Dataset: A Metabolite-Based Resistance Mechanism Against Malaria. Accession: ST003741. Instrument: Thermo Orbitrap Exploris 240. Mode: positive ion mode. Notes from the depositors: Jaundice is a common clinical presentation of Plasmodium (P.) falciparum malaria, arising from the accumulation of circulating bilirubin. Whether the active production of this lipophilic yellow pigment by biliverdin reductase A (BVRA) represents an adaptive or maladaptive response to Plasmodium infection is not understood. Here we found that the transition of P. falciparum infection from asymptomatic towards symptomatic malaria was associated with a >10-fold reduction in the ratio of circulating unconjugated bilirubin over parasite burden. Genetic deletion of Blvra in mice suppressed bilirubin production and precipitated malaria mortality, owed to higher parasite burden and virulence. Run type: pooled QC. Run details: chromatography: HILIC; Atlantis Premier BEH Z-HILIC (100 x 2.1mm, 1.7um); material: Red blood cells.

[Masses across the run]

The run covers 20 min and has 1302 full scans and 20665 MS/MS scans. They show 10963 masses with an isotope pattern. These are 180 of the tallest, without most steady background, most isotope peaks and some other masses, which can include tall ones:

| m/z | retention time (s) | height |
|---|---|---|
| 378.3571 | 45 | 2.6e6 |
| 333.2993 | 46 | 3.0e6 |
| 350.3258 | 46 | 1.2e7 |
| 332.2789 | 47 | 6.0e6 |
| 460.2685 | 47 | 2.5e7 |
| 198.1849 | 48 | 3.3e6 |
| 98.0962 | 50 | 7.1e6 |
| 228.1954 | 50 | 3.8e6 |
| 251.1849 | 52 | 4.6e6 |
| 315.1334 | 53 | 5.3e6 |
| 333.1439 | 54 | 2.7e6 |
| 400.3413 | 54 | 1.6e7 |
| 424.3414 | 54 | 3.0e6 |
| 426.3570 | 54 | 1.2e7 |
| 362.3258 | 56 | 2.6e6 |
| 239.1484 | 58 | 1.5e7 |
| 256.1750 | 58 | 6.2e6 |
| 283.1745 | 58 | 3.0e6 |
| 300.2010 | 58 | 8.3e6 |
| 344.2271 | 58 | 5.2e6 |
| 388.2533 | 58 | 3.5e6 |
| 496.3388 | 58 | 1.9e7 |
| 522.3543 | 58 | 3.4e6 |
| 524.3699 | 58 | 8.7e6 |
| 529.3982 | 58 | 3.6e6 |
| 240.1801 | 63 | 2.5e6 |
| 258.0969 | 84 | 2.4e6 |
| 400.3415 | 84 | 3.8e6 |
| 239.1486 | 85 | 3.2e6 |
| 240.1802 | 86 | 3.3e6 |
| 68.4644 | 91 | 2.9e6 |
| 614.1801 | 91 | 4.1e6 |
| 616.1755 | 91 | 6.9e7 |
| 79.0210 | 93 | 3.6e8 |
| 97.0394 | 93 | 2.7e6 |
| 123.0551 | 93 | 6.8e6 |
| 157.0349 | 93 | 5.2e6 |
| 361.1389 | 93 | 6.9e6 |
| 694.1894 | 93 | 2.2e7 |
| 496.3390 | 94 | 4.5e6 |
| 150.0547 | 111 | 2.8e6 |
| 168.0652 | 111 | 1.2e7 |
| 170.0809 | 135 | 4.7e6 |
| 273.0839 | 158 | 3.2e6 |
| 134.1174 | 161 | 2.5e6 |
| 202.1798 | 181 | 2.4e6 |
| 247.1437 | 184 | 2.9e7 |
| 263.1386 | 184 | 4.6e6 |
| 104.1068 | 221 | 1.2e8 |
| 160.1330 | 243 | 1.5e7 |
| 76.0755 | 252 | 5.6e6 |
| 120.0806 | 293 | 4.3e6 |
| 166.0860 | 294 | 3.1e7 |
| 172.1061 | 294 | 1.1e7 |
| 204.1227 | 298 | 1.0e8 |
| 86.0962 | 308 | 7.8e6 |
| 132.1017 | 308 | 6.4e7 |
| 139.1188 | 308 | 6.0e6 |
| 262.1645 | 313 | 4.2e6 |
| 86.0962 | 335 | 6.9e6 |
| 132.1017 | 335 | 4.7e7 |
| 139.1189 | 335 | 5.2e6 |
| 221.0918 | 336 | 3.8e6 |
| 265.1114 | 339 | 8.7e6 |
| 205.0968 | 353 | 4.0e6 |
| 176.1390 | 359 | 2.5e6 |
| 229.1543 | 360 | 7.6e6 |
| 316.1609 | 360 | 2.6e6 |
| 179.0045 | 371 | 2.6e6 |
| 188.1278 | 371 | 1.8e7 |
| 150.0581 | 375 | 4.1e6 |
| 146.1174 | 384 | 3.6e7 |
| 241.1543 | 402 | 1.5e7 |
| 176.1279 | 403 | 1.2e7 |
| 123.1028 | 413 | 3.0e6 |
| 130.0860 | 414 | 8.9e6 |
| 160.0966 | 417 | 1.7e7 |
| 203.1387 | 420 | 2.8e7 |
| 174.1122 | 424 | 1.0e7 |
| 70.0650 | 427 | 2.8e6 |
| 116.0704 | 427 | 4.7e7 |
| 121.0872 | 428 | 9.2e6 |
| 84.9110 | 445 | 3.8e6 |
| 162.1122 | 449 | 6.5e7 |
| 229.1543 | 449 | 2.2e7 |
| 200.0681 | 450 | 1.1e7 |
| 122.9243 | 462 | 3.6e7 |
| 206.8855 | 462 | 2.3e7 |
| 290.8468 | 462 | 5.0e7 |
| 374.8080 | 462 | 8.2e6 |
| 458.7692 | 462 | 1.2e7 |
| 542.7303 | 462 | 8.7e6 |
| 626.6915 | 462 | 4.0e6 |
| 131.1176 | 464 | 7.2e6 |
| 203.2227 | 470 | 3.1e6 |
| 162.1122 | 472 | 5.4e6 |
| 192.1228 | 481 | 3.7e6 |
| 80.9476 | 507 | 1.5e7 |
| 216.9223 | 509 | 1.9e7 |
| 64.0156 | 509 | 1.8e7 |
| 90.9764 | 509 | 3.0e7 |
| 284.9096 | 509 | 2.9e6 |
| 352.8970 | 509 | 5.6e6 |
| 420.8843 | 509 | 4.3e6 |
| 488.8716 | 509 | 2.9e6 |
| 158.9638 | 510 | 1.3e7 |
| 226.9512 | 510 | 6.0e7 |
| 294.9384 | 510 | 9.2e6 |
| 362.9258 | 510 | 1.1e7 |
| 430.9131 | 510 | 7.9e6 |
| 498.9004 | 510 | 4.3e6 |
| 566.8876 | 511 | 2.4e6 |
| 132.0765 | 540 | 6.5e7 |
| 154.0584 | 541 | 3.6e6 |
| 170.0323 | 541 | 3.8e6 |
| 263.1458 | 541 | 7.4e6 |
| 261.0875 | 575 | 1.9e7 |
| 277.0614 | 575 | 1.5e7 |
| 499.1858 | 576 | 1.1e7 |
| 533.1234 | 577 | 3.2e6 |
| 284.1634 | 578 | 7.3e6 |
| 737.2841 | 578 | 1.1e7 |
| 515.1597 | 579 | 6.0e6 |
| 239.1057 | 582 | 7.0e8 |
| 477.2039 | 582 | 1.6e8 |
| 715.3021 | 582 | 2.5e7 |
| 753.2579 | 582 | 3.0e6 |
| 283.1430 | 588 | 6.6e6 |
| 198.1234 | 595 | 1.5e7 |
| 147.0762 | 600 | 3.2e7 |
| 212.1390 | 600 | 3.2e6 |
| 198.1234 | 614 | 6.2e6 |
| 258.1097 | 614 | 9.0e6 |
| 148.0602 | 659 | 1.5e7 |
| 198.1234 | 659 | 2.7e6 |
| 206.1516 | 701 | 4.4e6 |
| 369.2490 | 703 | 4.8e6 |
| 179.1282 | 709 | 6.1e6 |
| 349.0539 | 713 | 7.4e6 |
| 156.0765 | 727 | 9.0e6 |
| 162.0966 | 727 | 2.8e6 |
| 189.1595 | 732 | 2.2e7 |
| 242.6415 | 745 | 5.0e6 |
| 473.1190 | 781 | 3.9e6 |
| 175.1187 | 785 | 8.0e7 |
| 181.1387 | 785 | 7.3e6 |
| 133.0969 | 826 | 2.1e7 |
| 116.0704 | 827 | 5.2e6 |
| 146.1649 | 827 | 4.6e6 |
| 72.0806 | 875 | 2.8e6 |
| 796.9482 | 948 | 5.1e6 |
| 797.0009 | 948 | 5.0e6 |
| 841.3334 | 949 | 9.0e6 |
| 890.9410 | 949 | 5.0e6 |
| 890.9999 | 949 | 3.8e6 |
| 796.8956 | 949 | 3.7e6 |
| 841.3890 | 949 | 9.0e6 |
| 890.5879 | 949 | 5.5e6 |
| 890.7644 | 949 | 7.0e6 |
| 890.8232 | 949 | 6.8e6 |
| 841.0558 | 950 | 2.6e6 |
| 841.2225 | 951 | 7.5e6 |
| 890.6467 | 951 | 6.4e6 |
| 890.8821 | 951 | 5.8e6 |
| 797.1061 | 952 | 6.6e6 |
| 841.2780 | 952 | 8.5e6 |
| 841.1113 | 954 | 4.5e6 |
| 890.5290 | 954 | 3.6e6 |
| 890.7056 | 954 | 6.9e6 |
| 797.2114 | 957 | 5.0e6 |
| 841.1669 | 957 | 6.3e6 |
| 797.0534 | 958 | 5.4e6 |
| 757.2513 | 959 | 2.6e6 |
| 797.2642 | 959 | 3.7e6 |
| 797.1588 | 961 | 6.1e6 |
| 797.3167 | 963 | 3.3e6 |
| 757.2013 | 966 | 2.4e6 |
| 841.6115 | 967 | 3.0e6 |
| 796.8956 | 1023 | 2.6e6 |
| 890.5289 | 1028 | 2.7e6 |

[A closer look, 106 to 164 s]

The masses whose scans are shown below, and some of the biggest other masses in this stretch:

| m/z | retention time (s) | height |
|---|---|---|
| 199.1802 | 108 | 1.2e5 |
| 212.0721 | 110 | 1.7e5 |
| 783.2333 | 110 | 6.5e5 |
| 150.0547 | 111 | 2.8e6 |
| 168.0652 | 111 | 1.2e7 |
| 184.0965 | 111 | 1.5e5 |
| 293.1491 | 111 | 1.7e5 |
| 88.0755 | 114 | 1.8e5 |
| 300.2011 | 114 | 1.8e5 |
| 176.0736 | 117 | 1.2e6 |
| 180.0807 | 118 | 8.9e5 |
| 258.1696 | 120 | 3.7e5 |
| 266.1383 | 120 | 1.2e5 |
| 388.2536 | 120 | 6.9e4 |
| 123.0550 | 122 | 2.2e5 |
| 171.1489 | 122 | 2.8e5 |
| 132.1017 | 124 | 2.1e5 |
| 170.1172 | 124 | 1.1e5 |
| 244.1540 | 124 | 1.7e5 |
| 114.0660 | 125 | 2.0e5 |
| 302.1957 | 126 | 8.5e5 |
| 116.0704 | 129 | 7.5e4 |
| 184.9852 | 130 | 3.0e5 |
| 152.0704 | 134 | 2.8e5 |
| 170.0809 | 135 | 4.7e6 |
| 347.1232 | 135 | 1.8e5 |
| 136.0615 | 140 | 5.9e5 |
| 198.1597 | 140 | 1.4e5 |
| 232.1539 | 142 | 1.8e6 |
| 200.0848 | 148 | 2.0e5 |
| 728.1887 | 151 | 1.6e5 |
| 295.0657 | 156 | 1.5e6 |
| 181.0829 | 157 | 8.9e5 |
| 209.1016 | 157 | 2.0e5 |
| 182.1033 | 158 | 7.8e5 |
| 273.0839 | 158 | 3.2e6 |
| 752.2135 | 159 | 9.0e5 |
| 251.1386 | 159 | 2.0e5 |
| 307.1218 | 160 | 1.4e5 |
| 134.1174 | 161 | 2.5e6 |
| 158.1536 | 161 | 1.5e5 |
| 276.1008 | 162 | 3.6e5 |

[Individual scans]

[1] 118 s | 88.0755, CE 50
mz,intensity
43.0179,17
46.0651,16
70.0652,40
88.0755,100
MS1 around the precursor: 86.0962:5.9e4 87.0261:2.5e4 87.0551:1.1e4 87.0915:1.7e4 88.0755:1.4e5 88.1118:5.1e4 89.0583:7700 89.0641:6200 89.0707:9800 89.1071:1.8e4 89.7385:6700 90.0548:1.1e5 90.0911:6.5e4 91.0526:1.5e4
Likely formula C4H9NO ([M+H]+, ion C4H10NO+). Confidence 0.88.
Chance of each structure for C4H9NO [M+H]+: 2-(1-Aziridinyl)ethanol, OCCN1CC1: 0.32; 3-aminobut-3-en-2-ol, C=C(N)C(C)O: 0.04; none of these: 0.64
Fragment ions: 43.0179 C2H3O+ (loss of C2H7N); 46.0651 C2H8N+ (loss of C2H2O); 70.0652 C4H8N+ (loss of H2O); 88.0755 C4H10NO+ (precursor)

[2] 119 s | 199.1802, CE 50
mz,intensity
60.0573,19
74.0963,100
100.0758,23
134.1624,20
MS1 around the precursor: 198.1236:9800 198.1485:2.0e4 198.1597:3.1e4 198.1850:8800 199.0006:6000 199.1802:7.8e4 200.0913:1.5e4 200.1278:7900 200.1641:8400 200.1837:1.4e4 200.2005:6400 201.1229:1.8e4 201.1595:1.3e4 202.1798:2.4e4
Tentative composition C11H23N2O+. Confidence 0.56.
Chance of each structure for C11H22N2O [M+H]+: 3-cyclohexyl-1,1-diethylurea, CCN(CC)C(=O)NC1CCCCC1: 0.37; none of these: 0.63
Fragment ions: 74.0963 C4H12N+; 100.0758 C5H10NO+ (loss of C6H13N)

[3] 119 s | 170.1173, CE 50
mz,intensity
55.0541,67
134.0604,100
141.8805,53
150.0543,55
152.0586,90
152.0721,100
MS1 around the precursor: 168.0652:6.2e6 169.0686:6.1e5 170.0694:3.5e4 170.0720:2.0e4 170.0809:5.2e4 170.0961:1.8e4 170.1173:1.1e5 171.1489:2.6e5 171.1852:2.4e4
Tentative composition C9H16NO2+. Some main peaks are unassigned, so the spectrum may be mixed. The spectrum may be mixed.

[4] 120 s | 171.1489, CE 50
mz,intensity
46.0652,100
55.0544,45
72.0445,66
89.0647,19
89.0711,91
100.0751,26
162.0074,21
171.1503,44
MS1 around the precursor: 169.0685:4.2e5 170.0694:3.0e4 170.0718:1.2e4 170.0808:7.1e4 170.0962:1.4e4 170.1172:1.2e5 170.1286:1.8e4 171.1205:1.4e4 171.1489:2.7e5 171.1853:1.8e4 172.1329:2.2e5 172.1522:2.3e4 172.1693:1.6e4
Likely 3-Cyclohexyl-1,1-dimethylurea, CN(C)C(=O)NC1CCCCC1 (C9H18N2O, [M+H]+). Confidence 0.89.
Chance of each structure for C9H18N2O [M+H]+: 3-Cyclohexyl-1,1-dimethylurea, CN(C)C(=O)NC1CCCCC1: 0.89; none of these: 0.11
Fragment ions: 46.0652 C2H8N+; 55.0544 C4H7+; 72.0445 C3H6NO+ (loss of C6H13N); 89.0711 C3H9N2O+ (loss of C6H10); 100.0751 C5H10NO+ (loss of C4H9N); 171.1503 C9H19N2O+ (precursor)

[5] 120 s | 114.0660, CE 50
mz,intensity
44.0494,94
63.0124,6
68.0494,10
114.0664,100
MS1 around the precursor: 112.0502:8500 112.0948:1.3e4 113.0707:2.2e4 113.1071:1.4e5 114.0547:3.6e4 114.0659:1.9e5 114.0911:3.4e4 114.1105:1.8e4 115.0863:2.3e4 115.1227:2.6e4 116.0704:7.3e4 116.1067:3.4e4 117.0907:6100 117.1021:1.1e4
Likely formula C4H7N3O ([M+H]+, ion C4H8N3O+). Confidence 0.85.
Chance of each structure for C4H7N3O [M+H]+: Creatinine, CN1CC(=O)NC1=N: 0.37; none of these: 0.63
Fragment ions: 44.0494 C2H6N+ (loss of C2H2N2O); 114.0664 C4H8N3O+ (precursor)

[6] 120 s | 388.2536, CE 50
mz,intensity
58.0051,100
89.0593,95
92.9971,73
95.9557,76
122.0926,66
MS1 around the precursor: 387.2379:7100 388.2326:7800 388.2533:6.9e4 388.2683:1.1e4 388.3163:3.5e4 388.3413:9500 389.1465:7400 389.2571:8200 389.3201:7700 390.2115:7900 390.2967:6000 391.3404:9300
Likely Octaethylene glycol, OCCOCCOCCOCCOCCOCCOCCOCCO (C16H34O9, [M+NH4]+). Confidence 0.83.
Chance of each structure for C16H34O9 [M+NH4]+: Octaethylene glycol, OCCOCCOCCOCCOCCOCCOCCOCCO: 0.83; none of these: 0.17
Fragment ions: 89.0593 C4H9O2+ (*CCOCCO)

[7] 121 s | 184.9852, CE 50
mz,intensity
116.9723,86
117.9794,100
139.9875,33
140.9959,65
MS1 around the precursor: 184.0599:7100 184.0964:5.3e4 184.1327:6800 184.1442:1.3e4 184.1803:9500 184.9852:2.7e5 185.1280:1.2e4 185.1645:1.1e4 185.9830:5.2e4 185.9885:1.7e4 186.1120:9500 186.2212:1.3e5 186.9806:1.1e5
Likely inorganic or metal-containing ion. Confidence 0.65.

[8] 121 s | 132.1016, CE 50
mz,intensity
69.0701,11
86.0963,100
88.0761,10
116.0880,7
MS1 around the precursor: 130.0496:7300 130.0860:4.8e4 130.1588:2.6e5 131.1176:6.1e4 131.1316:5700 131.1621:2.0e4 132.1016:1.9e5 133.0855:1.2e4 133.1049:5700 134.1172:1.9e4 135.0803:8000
Likely formula C6H13NO2 ([M+H]+, ion C6H14NO2+). Confidence 0.85.
Chance of each structure for C6H13NO2 [M+H]+: Leucine, CC(C)CC(N)C(=O)O: 0.35; Isoleucine, CCC(C)C(N)C(=O)O: 0.07; Norleucine, CCCCC(N)C(=O)O: 0.05; none of these: 0.53
Fragment ions: 69.0701 C5H9+ (loss of CH5NO2); 86.0963 C5H12N+ (loss of CH2O2); 88.0761 C4H10NO+ (loss of C2H4O)

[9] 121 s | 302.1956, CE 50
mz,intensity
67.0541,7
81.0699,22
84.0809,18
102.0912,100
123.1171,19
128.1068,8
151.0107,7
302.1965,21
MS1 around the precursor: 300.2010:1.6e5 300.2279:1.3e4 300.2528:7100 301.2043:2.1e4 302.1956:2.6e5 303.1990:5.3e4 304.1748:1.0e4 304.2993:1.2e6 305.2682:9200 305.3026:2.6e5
Tentatively CC1(C)CC(OC(=O)CCC(=O)O)CC(C)(C)N1CCO (C15H27NO5, [M+H]+). Confidence 0.64.
Chance of each structure for C15H27NO5 [M+H]+: CC1(C)CC(OC(=O)CCC(=O)O)CC(C)(C)N1CCO: 0.64; CC1(C)CC(O)CC(C)(C)N1CCOC(=O)CCC(=O)O: 0.05; CCON1C(C)(C)CC(OC(=O)CCC(=O)O)CC1(C)C: 0.04; CC(O)N1C(C)(C)CC(OC(=O)CCC(=O)O)CC1(C)C: 0.03; none of these: 0.24
Fragment ions: 67.0541 C5H7+; 81.0699 C6H9+; 84.0809 C5H10N+; 102.0912 C5H12NO+; 123.1171 C9H15+; 128.1068 C7H14NO+; 302.1965 C15H28NO5+ (precursor)

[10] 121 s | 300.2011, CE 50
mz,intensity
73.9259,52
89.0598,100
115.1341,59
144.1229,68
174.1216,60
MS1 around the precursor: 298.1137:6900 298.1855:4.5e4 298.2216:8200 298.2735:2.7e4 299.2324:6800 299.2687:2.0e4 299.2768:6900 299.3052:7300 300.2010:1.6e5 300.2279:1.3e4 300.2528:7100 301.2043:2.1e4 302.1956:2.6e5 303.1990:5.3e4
Tentative composition C12H30NO7+. Another ion of the same compound would help confirm this. Some main peaks are unassigned, so the spectrum may be mixed.

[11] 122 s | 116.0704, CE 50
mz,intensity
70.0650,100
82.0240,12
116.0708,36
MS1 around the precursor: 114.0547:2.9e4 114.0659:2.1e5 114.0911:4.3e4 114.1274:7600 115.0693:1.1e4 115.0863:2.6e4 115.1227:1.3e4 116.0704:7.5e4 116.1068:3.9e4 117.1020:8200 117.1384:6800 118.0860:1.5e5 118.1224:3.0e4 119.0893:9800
Likely formula C5H9NO2 ([M+H]+, ion C5H10NO2+). This scan alone may not settle the call. Confidence 0.79.
Chance of each structure for C5H9NO2 [M+H]+: Proline, O=C(O)C1CCCN1: 0.33; none of these: 0.67
Fragment ions: 70.0650 C4H8N+ (loss of CH2O2); 116.0708 C5H10NO2+ (precursor)

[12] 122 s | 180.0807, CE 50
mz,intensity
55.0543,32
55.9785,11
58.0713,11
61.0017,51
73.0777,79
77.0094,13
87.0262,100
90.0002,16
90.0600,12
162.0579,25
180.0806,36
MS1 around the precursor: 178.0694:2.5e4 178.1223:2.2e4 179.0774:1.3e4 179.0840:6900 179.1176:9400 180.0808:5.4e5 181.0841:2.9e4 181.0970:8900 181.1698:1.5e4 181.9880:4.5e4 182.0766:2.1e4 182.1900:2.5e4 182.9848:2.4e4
Tentative composition C13H10N+. May be an in-source fragment. Some main peaks are unassigned, so the spectrum may be mixed.

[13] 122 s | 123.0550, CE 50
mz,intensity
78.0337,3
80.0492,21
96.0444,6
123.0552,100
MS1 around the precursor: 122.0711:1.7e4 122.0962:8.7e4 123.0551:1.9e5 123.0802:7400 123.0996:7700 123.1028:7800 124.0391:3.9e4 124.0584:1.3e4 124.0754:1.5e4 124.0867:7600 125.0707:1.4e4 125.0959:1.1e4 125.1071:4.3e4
[M+H]+ of C6H6N2O; probably Nicotinamide, NC(=O)c1cccnc1 or a near isomer. Confidence 0.73. Class: Pyridines and derivatives.
Chance of each structure for C6H6N2O [M+H]+: Nicotinamide, NC(=O)c1cccnc1: 0.45; none of these: 0.55
Fragment ions: 78.0337 C5H4N+ (loss of CH3NO); 80.0492 C5H6N+ (loss of HNCO); 96.0444 C5H6NO+ (loss of HCN); 123.0552 C6H7N2O+ (precursor)

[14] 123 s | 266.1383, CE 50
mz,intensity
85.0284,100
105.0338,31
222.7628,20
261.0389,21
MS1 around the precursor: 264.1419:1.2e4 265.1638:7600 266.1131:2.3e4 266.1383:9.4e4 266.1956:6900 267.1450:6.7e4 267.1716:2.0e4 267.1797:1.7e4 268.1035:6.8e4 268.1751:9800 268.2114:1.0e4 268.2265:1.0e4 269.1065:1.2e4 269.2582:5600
Composition C14H20NO4+; not identified further. Confidence 0.98.
Fragment ions: 85.0284 C4H5O2+; 105.0338 C7H5O+

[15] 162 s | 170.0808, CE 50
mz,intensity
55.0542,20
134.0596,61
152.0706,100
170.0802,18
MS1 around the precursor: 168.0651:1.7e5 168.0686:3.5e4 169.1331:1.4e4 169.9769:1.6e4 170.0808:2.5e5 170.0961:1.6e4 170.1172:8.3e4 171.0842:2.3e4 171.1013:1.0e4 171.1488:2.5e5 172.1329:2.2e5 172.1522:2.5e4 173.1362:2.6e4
Likely formula C8H11NO3 ([M+H]+, ion C8H12NO3+). Confidence 0.84.
Chance of each structure for C8H11NO3 [M+H]+: pyridoxine, Cc1ncc(CO)c(CO)c1O: 0.43; none of these: 0.57
Fragment ions: 55.0542 C4H7+; 134.0596 C8H8NO+ (loss of 2 H2O); 152.0706 C8H10NO2+ (loss of H2O); 170.0802 C8H12NO3+ (precursor)

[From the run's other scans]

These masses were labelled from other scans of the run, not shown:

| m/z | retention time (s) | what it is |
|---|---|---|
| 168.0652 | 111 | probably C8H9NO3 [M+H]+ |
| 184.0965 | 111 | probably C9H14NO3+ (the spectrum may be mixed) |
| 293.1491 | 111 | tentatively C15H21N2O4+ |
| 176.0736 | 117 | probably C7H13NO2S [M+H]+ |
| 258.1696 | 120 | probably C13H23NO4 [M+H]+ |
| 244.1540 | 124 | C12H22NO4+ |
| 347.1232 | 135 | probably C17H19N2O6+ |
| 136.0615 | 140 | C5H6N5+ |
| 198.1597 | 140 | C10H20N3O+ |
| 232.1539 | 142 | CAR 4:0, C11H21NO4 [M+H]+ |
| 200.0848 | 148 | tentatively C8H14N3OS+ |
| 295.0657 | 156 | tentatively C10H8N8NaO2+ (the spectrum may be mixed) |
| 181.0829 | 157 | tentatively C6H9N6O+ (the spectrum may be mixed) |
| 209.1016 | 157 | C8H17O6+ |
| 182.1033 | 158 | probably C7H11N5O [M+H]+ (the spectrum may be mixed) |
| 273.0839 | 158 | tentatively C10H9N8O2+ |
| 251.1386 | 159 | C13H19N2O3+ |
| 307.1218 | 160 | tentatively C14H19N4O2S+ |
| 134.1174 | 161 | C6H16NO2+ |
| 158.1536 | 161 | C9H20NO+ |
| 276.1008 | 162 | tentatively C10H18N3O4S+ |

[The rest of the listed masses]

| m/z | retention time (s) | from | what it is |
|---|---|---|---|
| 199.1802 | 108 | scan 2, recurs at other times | tentatively C11H23N2O+ (perhaps background, or a peak's tail) |
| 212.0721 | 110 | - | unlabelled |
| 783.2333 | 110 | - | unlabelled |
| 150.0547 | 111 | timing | probably [M+H-H2O]+ of the molecule that gives 168.0652 (C8H9NO3) |
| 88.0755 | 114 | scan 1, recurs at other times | probably C4H9NO [M+H]+ (perhaps background, or a peak's tail) |
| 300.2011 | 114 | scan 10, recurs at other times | tentatively C12H30NO7+ (the spectrum may be mixed) (perhaps background, or a peak's tail) |
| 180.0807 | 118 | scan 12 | tentatively C13H10N+ (the spectrum may be mixed) |
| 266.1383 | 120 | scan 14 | C14H20NO4+ |
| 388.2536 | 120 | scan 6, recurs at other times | likely Octaethylene glycol, C16H34O9 [M+NH4]+, usually a lab contaminant (perhaps background, or a peak's tail) |
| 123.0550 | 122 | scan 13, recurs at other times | likely Nicotinamide or an isomer, C6H6N2O [M+H]+ (perhaps background, or a peak's tail) |
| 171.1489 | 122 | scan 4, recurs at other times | likely 3-Cyclohexyl-1,1-dimethylurea, C9H18N2O [M+H]+ (perhaps background, or a peak's tail) |
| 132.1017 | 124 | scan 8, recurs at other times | probably C6H13NO2 [M+H]+ (perhaps background, or a peak's tail) |
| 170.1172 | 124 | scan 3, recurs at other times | tentatively C9H16NO2+ (the spectrum may be mixed) (perhaps background, or a peak's tail) |
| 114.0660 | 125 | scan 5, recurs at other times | probably C4H7N3O [M+H]+ (perhaps background, or a peak's tail) |
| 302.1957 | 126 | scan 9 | tentatively CC1(C)CC(OC(=O)CCC(=O)O)CC(C)(C)N1CCO, C15H27NO5 [M+H]+, usually a lab contaminant |
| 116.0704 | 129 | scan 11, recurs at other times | probably C5H9NO2 [M+H]+ (perhaps background, or a peak's tail) |
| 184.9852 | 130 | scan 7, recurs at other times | probably an inorganic or metal-containing ion (perhaps background, or a peak's tail) |
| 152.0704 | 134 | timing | probably [M+H-H2O]+ of the molecule that gives 170.0809 (C8H11NO3) |
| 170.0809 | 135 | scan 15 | probably C8H11NO3 [M+H]+ |
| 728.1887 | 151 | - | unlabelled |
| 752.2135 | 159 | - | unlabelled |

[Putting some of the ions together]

- At 111 s, 2 masses probably come from one molecule, C8H9NO3: 168.0652 [M+H]+ and 150.0547 [M+H-H2O]+.
- At 135 s, 2 masses probably come from one molecule, C8H11NO3: 170.0809 [M+H]+ and 152.0704 [M+H-H2O]+.